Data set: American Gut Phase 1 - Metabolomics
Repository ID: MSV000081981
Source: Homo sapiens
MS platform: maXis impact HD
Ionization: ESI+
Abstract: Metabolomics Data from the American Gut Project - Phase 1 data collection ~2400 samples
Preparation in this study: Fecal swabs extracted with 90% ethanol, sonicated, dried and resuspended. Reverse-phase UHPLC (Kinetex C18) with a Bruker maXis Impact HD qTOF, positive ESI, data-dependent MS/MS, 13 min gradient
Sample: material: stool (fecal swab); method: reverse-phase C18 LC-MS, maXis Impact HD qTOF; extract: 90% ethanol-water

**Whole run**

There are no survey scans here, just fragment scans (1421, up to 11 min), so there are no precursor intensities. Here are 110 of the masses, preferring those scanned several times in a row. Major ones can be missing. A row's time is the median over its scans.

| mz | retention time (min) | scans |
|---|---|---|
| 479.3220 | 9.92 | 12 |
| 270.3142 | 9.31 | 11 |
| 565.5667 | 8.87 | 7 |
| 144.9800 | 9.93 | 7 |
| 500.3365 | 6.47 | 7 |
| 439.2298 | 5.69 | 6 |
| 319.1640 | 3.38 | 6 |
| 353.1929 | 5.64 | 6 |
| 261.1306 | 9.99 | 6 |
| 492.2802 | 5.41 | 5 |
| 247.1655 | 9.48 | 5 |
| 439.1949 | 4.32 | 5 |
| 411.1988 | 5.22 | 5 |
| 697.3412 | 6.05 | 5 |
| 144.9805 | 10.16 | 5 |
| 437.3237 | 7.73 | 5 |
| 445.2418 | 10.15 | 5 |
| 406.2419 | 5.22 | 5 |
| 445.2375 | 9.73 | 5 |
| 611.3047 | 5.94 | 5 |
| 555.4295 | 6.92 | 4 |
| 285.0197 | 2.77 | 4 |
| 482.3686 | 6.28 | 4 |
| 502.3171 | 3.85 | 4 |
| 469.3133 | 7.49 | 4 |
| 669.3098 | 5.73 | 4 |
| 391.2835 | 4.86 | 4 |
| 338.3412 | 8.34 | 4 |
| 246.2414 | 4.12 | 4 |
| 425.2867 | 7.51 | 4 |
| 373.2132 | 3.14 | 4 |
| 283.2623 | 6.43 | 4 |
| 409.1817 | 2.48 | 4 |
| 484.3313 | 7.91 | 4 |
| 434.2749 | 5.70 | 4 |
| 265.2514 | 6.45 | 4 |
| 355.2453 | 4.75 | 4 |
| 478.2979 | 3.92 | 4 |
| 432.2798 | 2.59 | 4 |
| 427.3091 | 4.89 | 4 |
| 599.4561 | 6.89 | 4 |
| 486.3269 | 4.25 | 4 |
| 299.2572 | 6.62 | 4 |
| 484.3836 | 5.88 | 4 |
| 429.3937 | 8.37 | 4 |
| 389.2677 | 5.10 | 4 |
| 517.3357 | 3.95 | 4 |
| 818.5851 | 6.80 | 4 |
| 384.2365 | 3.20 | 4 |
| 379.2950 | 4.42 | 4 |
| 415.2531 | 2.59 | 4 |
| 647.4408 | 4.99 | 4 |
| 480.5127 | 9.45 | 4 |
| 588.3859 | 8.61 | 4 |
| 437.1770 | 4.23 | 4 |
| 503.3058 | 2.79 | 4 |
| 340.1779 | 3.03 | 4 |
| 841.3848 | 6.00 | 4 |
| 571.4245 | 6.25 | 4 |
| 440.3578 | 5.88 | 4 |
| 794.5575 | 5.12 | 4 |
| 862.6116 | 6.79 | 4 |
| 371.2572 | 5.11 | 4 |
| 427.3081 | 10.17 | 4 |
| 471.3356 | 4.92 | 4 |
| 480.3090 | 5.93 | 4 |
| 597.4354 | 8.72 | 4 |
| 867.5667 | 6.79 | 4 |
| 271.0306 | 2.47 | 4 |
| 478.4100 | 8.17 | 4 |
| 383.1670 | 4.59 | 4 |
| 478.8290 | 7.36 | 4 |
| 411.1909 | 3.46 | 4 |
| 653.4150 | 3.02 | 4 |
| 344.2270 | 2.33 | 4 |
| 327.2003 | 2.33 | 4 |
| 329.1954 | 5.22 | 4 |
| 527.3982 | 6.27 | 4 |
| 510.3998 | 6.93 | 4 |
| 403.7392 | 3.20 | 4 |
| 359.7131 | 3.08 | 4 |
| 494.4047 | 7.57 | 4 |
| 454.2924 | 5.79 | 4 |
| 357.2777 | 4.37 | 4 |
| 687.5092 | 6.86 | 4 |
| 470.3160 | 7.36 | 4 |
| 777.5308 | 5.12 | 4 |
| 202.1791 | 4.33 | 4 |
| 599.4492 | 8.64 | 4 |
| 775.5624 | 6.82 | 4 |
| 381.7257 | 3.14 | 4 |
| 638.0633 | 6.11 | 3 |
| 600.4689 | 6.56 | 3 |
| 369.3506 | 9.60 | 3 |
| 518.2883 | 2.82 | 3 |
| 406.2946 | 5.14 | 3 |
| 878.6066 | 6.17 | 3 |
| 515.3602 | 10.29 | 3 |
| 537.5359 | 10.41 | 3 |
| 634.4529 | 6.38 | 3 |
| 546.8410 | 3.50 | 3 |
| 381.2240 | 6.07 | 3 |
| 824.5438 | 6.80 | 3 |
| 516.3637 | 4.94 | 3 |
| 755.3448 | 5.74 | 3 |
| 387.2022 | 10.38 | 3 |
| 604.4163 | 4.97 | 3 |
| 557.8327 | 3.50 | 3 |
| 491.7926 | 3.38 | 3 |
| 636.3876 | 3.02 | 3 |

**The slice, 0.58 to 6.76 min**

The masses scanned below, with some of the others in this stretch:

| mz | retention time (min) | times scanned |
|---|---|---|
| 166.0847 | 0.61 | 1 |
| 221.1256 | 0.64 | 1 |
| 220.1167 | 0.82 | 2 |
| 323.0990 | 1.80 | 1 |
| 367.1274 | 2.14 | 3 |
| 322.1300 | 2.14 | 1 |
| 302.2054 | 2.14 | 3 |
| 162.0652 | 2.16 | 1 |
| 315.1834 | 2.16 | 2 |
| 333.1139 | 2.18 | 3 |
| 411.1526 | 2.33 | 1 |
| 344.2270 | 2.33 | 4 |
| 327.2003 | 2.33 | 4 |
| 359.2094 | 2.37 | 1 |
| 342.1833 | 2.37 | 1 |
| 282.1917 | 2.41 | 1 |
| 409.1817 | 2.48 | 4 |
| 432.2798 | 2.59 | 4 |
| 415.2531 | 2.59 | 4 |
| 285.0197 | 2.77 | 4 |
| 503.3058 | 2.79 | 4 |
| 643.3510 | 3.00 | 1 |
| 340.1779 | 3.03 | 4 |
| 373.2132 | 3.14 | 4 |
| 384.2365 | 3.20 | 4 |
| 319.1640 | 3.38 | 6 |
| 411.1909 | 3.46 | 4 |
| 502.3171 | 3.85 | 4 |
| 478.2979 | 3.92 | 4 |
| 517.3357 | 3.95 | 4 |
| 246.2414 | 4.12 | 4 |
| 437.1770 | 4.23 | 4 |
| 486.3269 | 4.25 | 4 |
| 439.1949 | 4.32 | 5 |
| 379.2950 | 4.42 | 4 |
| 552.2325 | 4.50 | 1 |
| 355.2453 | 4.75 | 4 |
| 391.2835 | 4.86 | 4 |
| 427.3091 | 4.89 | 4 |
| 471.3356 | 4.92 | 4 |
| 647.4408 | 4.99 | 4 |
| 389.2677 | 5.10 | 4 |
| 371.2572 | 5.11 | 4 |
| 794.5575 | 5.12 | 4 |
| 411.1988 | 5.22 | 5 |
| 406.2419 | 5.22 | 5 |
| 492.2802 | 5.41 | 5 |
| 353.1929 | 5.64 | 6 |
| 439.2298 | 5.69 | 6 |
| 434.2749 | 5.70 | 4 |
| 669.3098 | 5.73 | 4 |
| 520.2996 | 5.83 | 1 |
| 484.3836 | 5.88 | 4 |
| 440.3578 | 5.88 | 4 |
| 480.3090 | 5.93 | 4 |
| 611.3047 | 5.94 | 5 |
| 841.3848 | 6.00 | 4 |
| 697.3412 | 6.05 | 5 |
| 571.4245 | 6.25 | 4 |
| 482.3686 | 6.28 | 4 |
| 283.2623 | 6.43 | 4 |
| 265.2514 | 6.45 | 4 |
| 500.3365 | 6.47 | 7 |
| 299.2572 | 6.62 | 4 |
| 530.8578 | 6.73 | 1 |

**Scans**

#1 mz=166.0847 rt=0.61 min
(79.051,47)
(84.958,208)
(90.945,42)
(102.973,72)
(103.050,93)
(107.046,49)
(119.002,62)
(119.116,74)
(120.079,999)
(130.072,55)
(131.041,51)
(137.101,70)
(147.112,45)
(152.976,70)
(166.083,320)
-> Tentative composition C7H13NNaO2+. This scan alone may not settle the call. (p = 0.73).
Annotated peaks:
- 107.046 = C5H8NaO+ loss of C2H5NO
- 120.079 = C6H11NNa+ loss of CH2O2
- 166.083 = precursor

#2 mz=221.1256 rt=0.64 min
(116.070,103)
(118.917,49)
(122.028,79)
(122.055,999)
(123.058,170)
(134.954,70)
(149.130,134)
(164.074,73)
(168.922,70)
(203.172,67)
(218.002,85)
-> The ion is C10H18N2NaO2+. This scan alone may not settle the call. Much of the strong signal is not assigned to this ion.

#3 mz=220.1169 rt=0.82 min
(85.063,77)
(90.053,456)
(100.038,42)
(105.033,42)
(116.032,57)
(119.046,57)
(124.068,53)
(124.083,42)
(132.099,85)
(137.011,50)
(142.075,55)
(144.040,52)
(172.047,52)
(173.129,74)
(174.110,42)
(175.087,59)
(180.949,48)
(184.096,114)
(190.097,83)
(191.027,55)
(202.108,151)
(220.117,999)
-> C9H18NO5+; most likely C9H17NO5 as [M+H]+. No structure assigned.

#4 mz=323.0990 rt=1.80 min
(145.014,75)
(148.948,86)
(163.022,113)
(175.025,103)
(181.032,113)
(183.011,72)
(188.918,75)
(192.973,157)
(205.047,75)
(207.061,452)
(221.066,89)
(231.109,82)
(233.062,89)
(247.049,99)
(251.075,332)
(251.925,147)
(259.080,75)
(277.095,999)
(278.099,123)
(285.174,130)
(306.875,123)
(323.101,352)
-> Tentative composition C11H20N2O7P+. This scan alone may not settle the call.

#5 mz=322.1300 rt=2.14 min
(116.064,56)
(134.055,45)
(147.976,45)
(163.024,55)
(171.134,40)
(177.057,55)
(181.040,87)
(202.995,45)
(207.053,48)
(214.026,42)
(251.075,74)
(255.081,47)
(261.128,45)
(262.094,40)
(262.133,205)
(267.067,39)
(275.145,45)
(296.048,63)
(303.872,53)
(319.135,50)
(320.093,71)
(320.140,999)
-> Tentative composition C17H16N5O2+. This scan alone may not settle the call.

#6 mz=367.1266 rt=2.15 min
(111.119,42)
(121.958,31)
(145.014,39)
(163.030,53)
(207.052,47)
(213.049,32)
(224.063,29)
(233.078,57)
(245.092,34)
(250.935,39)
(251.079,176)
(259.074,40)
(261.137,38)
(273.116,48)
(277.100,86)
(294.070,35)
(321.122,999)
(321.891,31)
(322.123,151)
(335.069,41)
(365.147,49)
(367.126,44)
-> C18H18F3N2O3+; most likely C18H17F3N2O3 as [M+H]+. No structure assigned. This scan alone may not settle the call. (p = 0.80).
Chance of each structure for C18H17F3N2O3 [M+H]+:
- Ridogrel, O=C(O)CCCCON=C(c1cccnc1)c1cccc(C(F)(F)F)c1 (0.25)
- none of these (0.75)
Annotated peaks:
- 233.078 = C11H12F3O2+
- 251.079 = C13H10F3N2+
- 259.074 = C16H10F3+
- 321.122 = C17H16F3N2O+ loss of CH2O2
- 367.126 = precursor

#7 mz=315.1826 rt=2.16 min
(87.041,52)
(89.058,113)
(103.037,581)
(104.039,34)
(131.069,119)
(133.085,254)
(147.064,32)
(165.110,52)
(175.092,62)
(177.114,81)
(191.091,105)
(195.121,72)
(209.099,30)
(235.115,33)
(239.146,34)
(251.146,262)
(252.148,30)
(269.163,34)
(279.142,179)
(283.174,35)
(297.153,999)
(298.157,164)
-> Probably not a sample metabolite as such: magnesium adduct ion, MgC15H31O3S+. (p = 0.50)

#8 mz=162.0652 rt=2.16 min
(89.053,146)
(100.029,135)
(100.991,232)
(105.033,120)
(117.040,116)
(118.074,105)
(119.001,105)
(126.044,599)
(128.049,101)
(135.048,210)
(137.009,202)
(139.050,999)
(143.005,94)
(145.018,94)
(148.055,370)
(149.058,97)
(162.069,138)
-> Precursor loses 2 H2O to 126.044.

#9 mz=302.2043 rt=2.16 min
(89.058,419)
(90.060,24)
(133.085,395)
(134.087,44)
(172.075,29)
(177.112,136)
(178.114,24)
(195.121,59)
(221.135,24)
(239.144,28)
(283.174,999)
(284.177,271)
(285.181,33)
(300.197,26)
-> Probably not a sample metabolite as such: magnesium adduct ion, MgC16H31O2Na+. (p = 0.53)

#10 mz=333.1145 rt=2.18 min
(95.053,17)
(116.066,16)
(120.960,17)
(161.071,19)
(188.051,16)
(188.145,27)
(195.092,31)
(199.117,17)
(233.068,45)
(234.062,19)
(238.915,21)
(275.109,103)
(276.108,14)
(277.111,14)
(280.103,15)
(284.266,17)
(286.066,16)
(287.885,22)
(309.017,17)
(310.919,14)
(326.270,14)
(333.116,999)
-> Tentative composition C12H22NaO9+. This scan alone may not settle the call.

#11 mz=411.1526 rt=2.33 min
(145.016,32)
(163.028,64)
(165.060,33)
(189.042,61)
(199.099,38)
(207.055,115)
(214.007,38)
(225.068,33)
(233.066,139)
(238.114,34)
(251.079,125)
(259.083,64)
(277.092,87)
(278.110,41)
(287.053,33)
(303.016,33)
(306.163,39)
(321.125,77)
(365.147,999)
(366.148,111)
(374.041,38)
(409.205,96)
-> C22H23N2O6+; most likely C22H22N2O6 as [M+H]+. No structure assigned. This scan alone may not settle the call. (p = 0.70).
Chance of each structure for C22H22N2O6 [M+H]+:
- COc1cccc(C2NC(C)(C(=O)O)C3C(=O)N(Cc4ccccc4)C(=O)C23)c1O (0.14)
- COc1cccc(C2NC(Cc3ccccc3)(C(=O)O)C3C(=O)N(C)C(=O)C23)c1O (0.14)
- CCC1(C(=O)O)NC(c2cccc(OC)c2O)C2C(=O)N(c3ccccc3)C(=O)C21 (0.10)
- none of these (0.62)
Annotated peaks:
- 207.055 = C13H7N2O+
- 251.079 = C12H13NO5+•
- 321.125 = C19H17N2O3+ loss of C3H6O3
- 365.147 = C21H21N2O4+ loss of CH2O2

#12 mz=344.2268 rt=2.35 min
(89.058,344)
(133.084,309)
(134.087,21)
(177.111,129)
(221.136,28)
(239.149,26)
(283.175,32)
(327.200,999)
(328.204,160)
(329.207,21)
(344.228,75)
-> Likely heptaethylene glycol, OCCOCCOCCOCCOCCOCCOCCO (C14H30O8, [M+NH4]+). (p = 0.89). Class: Organooxygen compounds. This scan alone may not settle the call.
Chance of each structure for C14H30O8 [M+NH4]+:
- heptaethylene glycol, OCCOCCOCCOCCOCCOCCOCCO (0.89)
- none of these (0.11)
Annotated peaks:
- 177.111 = C8H17O4+
- 327.200 = C14H31O8+ loss of NH3
- 344.228 = precursor

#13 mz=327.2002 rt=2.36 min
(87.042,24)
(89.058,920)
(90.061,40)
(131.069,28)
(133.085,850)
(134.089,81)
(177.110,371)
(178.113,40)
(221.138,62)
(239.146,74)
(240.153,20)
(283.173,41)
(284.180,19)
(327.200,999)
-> Comes out with scan 12, and the two masses fit one molecule, C14H30O8, as [M+NH4]+ there and [M+H]+ here. The ion is then C14H31O8+.

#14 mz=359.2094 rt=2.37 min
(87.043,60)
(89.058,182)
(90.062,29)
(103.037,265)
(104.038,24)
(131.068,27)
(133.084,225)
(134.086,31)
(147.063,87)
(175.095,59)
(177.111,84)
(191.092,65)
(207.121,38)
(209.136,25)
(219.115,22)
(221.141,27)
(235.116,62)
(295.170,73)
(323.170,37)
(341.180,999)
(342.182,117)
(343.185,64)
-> Probably not a sample metabolite as such: magnesium adduct ion, MgC17H35O4S+. (p = 0.81)

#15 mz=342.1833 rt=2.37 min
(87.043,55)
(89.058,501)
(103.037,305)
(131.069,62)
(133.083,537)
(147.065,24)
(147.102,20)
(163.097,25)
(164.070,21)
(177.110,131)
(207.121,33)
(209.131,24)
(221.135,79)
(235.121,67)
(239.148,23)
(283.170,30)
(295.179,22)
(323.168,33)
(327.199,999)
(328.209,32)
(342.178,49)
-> Probably not a sample metabolite as such: magnesium adduct ion, MgC18H28N3S+. (p = 0.64)

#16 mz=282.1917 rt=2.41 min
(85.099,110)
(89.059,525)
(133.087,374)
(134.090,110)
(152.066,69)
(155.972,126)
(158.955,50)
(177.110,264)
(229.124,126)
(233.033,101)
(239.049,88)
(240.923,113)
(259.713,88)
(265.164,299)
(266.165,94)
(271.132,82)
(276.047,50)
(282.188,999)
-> Precursor loses NH3 to 265.164. By mass alone: 133.087 C6H13O3+, 89.059 C4H9O2+. Tentative formulas, best first: C12H28NO6+, score 0.30.

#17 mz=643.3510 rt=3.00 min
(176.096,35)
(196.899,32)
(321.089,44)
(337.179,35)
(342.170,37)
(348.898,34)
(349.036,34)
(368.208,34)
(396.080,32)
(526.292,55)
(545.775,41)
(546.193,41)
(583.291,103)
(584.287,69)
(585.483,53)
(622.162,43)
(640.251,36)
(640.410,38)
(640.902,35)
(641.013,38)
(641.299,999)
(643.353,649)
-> Tentative composition C27H56NaO15+. This ion alone may not settle the call. Much of the strong signal is not assigned to this ion.

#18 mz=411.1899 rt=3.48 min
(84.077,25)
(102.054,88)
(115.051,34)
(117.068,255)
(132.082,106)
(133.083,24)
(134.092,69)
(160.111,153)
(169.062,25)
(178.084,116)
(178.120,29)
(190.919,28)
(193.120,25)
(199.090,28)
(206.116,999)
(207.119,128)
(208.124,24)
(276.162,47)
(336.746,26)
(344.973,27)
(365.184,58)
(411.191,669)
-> [M+H]+ of C23H26N2O5; a weak lead is Quinaprilat, CC(NC(CCc1ccccc1)C(=O)O)C(=O)N1Cc2ccccc2CC1C(=O)O or something close to it. (p = 0.54). Class: Carboxylic acids and derivatives. This scan alone may not settle the call.
Annotated peaks:
- 102.054 = C4H8NO2+
- 365.184 = C22H25N2O3+ loss of CH2O2
- 411.191 = precursor

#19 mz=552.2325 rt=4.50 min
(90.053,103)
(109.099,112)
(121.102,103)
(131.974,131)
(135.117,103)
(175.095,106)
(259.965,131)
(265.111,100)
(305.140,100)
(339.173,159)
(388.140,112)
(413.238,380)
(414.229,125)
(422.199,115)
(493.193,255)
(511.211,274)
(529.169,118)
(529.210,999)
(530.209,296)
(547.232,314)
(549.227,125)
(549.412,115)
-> By mass alone: 135.117 C10H15+, 121.102 C9H13+.

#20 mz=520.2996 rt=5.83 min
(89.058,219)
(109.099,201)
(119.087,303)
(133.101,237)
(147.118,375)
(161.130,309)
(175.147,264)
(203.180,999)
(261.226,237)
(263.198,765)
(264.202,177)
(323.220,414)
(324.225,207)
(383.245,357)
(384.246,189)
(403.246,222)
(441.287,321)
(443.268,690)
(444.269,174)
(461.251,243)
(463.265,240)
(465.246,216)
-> By mass alone: 133.101 C10H13+.

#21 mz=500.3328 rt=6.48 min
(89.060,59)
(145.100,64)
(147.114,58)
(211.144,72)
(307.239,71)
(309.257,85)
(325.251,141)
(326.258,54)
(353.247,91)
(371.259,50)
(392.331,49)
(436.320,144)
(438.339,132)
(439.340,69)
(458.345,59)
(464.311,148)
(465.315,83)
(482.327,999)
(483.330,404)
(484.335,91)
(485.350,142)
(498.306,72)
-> Precursor loses 2 H2O to 464.311. By mass alone: 145.100 C11H13+, 89.060 C4H9O2+.

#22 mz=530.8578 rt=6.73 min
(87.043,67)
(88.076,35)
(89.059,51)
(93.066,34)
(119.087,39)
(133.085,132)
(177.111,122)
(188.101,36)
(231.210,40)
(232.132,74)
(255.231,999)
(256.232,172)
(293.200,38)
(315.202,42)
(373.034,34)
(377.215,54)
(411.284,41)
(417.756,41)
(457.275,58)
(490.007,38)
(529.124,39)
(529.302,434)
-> By mass alone: 89.059 C4H9O2+, 87.043 C4H7O2+.

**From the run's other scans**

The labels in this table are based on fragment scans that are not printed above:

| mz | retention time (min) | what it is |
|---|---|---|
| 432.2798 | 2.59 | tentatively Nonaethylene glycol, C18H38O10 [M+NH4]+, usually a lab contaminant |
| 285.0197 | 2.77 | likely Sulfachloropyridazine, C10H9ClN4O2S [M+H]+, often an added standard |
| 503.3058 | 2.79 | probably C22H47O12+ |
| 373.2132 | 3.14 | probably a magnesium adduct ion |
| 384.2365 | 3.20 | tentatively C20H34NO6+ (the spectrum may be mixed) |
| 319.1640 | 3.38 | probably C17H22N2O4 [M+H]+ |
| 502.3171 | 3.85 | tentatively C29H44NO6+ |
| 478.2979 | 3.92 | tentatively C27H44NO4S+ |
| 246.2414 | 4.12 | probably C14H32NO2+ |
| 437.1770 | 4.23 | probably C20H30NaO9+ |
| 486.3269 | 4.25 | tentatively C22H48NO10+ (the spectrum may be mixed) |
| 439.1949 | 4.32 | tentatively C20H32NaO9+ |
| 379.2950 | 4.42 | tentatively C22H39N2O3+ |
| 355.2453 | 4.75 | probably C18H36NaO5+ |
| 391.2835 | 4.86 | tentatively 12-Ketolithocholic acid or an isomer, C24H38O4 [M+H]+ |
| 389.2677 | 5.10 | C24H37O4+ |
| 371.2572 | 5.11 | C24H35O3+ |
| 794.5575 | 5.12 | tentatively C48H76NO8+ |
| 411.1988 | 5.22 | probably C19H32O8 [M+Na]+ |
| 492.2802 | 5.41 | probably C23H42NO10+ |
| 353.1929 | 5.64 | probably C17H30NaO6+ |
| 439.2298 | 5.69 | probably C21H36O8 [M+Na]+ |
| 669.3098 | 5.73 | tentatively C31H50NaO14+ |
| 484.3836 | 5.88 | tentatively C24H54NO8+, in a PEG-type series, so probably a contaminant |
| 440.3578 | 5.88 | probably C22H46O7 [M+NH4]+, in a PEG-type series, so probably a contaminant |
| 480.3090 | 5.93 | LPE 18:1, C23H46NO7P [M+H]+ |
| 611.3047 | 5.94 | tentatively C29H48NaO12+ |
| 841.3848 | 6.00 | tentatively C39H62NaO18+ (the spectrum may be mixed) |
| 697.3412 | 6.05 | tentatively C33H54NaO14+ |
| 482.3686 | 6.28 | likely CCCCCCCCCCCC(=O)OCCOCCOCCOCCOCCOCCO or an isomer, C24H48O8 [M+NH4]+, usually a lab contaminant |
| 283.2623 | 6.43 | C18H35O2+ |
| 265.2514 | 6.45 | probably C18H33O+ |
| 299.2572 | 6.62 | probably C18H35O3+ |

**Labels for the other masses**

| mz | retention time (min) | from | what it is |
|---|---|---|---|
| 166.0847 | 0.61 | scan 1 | tentatively C7H13NNaO2+ |
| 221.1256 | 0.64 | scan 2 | probably C10H18N2NaO2+ (the spectrum may be mixed) |
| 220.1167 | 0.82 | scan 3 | probably C9H17NO5 [M+H]+ |
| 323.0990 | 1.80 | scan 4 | tentatively C11H20N2O7P+ |
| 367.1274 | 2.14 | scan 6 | probably C18H17F3N2O3 [M+H]+ |
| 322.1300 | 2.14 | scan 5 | tentatively C17H16N5O2+ |
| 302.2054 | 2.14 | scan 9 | probably a magnesium adduct ion |
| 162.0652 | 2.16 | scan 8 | unknown |
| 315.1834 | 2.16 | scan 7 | probably a magnesium adduct ion, in a PEG-type series, so probably a contaminant |
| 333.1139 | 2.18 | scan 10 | tentatively C12H22NaO9+ |
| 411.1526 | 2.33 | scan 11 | probably C22H22N2O6 [M+H]+ |
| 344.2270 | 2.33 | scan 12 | likely heptaethylene glycol, C14H30O8 [M+NH4]+, usually a lab contaminant |
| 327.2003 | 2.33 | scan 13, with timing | probably [M+H]+ of the molecule that gives 344.2270 (likely heptaethylene glycol), usually a lab contaminant |
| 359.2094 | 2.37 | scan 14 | probably a magnesium adduct ion, in a PEG-type series, so probably a contaminant |
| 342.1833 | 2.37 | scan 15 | probably a magnesium adduct ion, in a PEG-type series, so probably a contaminant |
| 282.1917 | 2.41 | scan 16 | unknown |
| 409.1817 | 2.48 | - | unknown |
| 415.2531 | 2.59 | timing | probably [M+H]+ of the molecule that gives 432.2798 (tentatively Nonaethylene glycol), usually a lab contaminant |
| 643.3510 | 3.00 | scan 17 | tentatively C27H56NaO15+ (the spectrum may be mixed) |
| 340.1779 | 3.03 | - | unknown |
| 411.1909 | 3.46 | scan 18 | tentatively Quinaprilat or an isomer, C23H26N2O5 [M+H]+ |
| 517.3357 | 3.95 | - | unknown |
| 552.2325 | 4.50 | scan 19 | unknown |
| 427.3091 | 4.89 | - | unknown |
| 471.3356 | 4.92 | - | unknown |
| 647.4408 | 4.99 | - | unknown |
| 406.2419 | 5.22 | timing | probably [M+NH4]+ of the molecule that gives 411.1988 (C19H32O8) |
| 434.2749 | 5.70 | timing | probably [M+NH4]+ of the molecule that gives 439.2298 (C21H36O8) |
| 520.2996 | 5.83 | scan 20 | unknown |
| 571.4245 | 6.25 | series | probably an ethoxylated polymer, in a series with steps of C2H4O |
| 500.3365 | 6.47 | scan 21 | unknown |
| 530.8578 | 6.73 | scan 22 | unknown |

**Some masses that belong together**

- At 2.33 min, 2 masses probably come from one molecule, likely heptaethylene glycol (C14H30O8), usually a lab contaminant: 344.2270 [M+NH4]+ and 327.2003 [M+H]+.
- At 2.59 min, 2 masses probably come from one molecule, tentatively Nonaethylene glycol (C18H38O10), usually a lab contaminant: 432.2798 [M+NH4]+ and 415.2531 [M+H]+.
- At 5.22 min, 2 masses probably come from one molecule, C19H32O8: 411.1988 [M+Na]+ and 406.2419 [M+NH4]+.
- At 5.69 min, 2 masses probably come from one molecule, C21H36O8: 439.2298 [M+Na]+ and 434.2749 [M+NH4]+.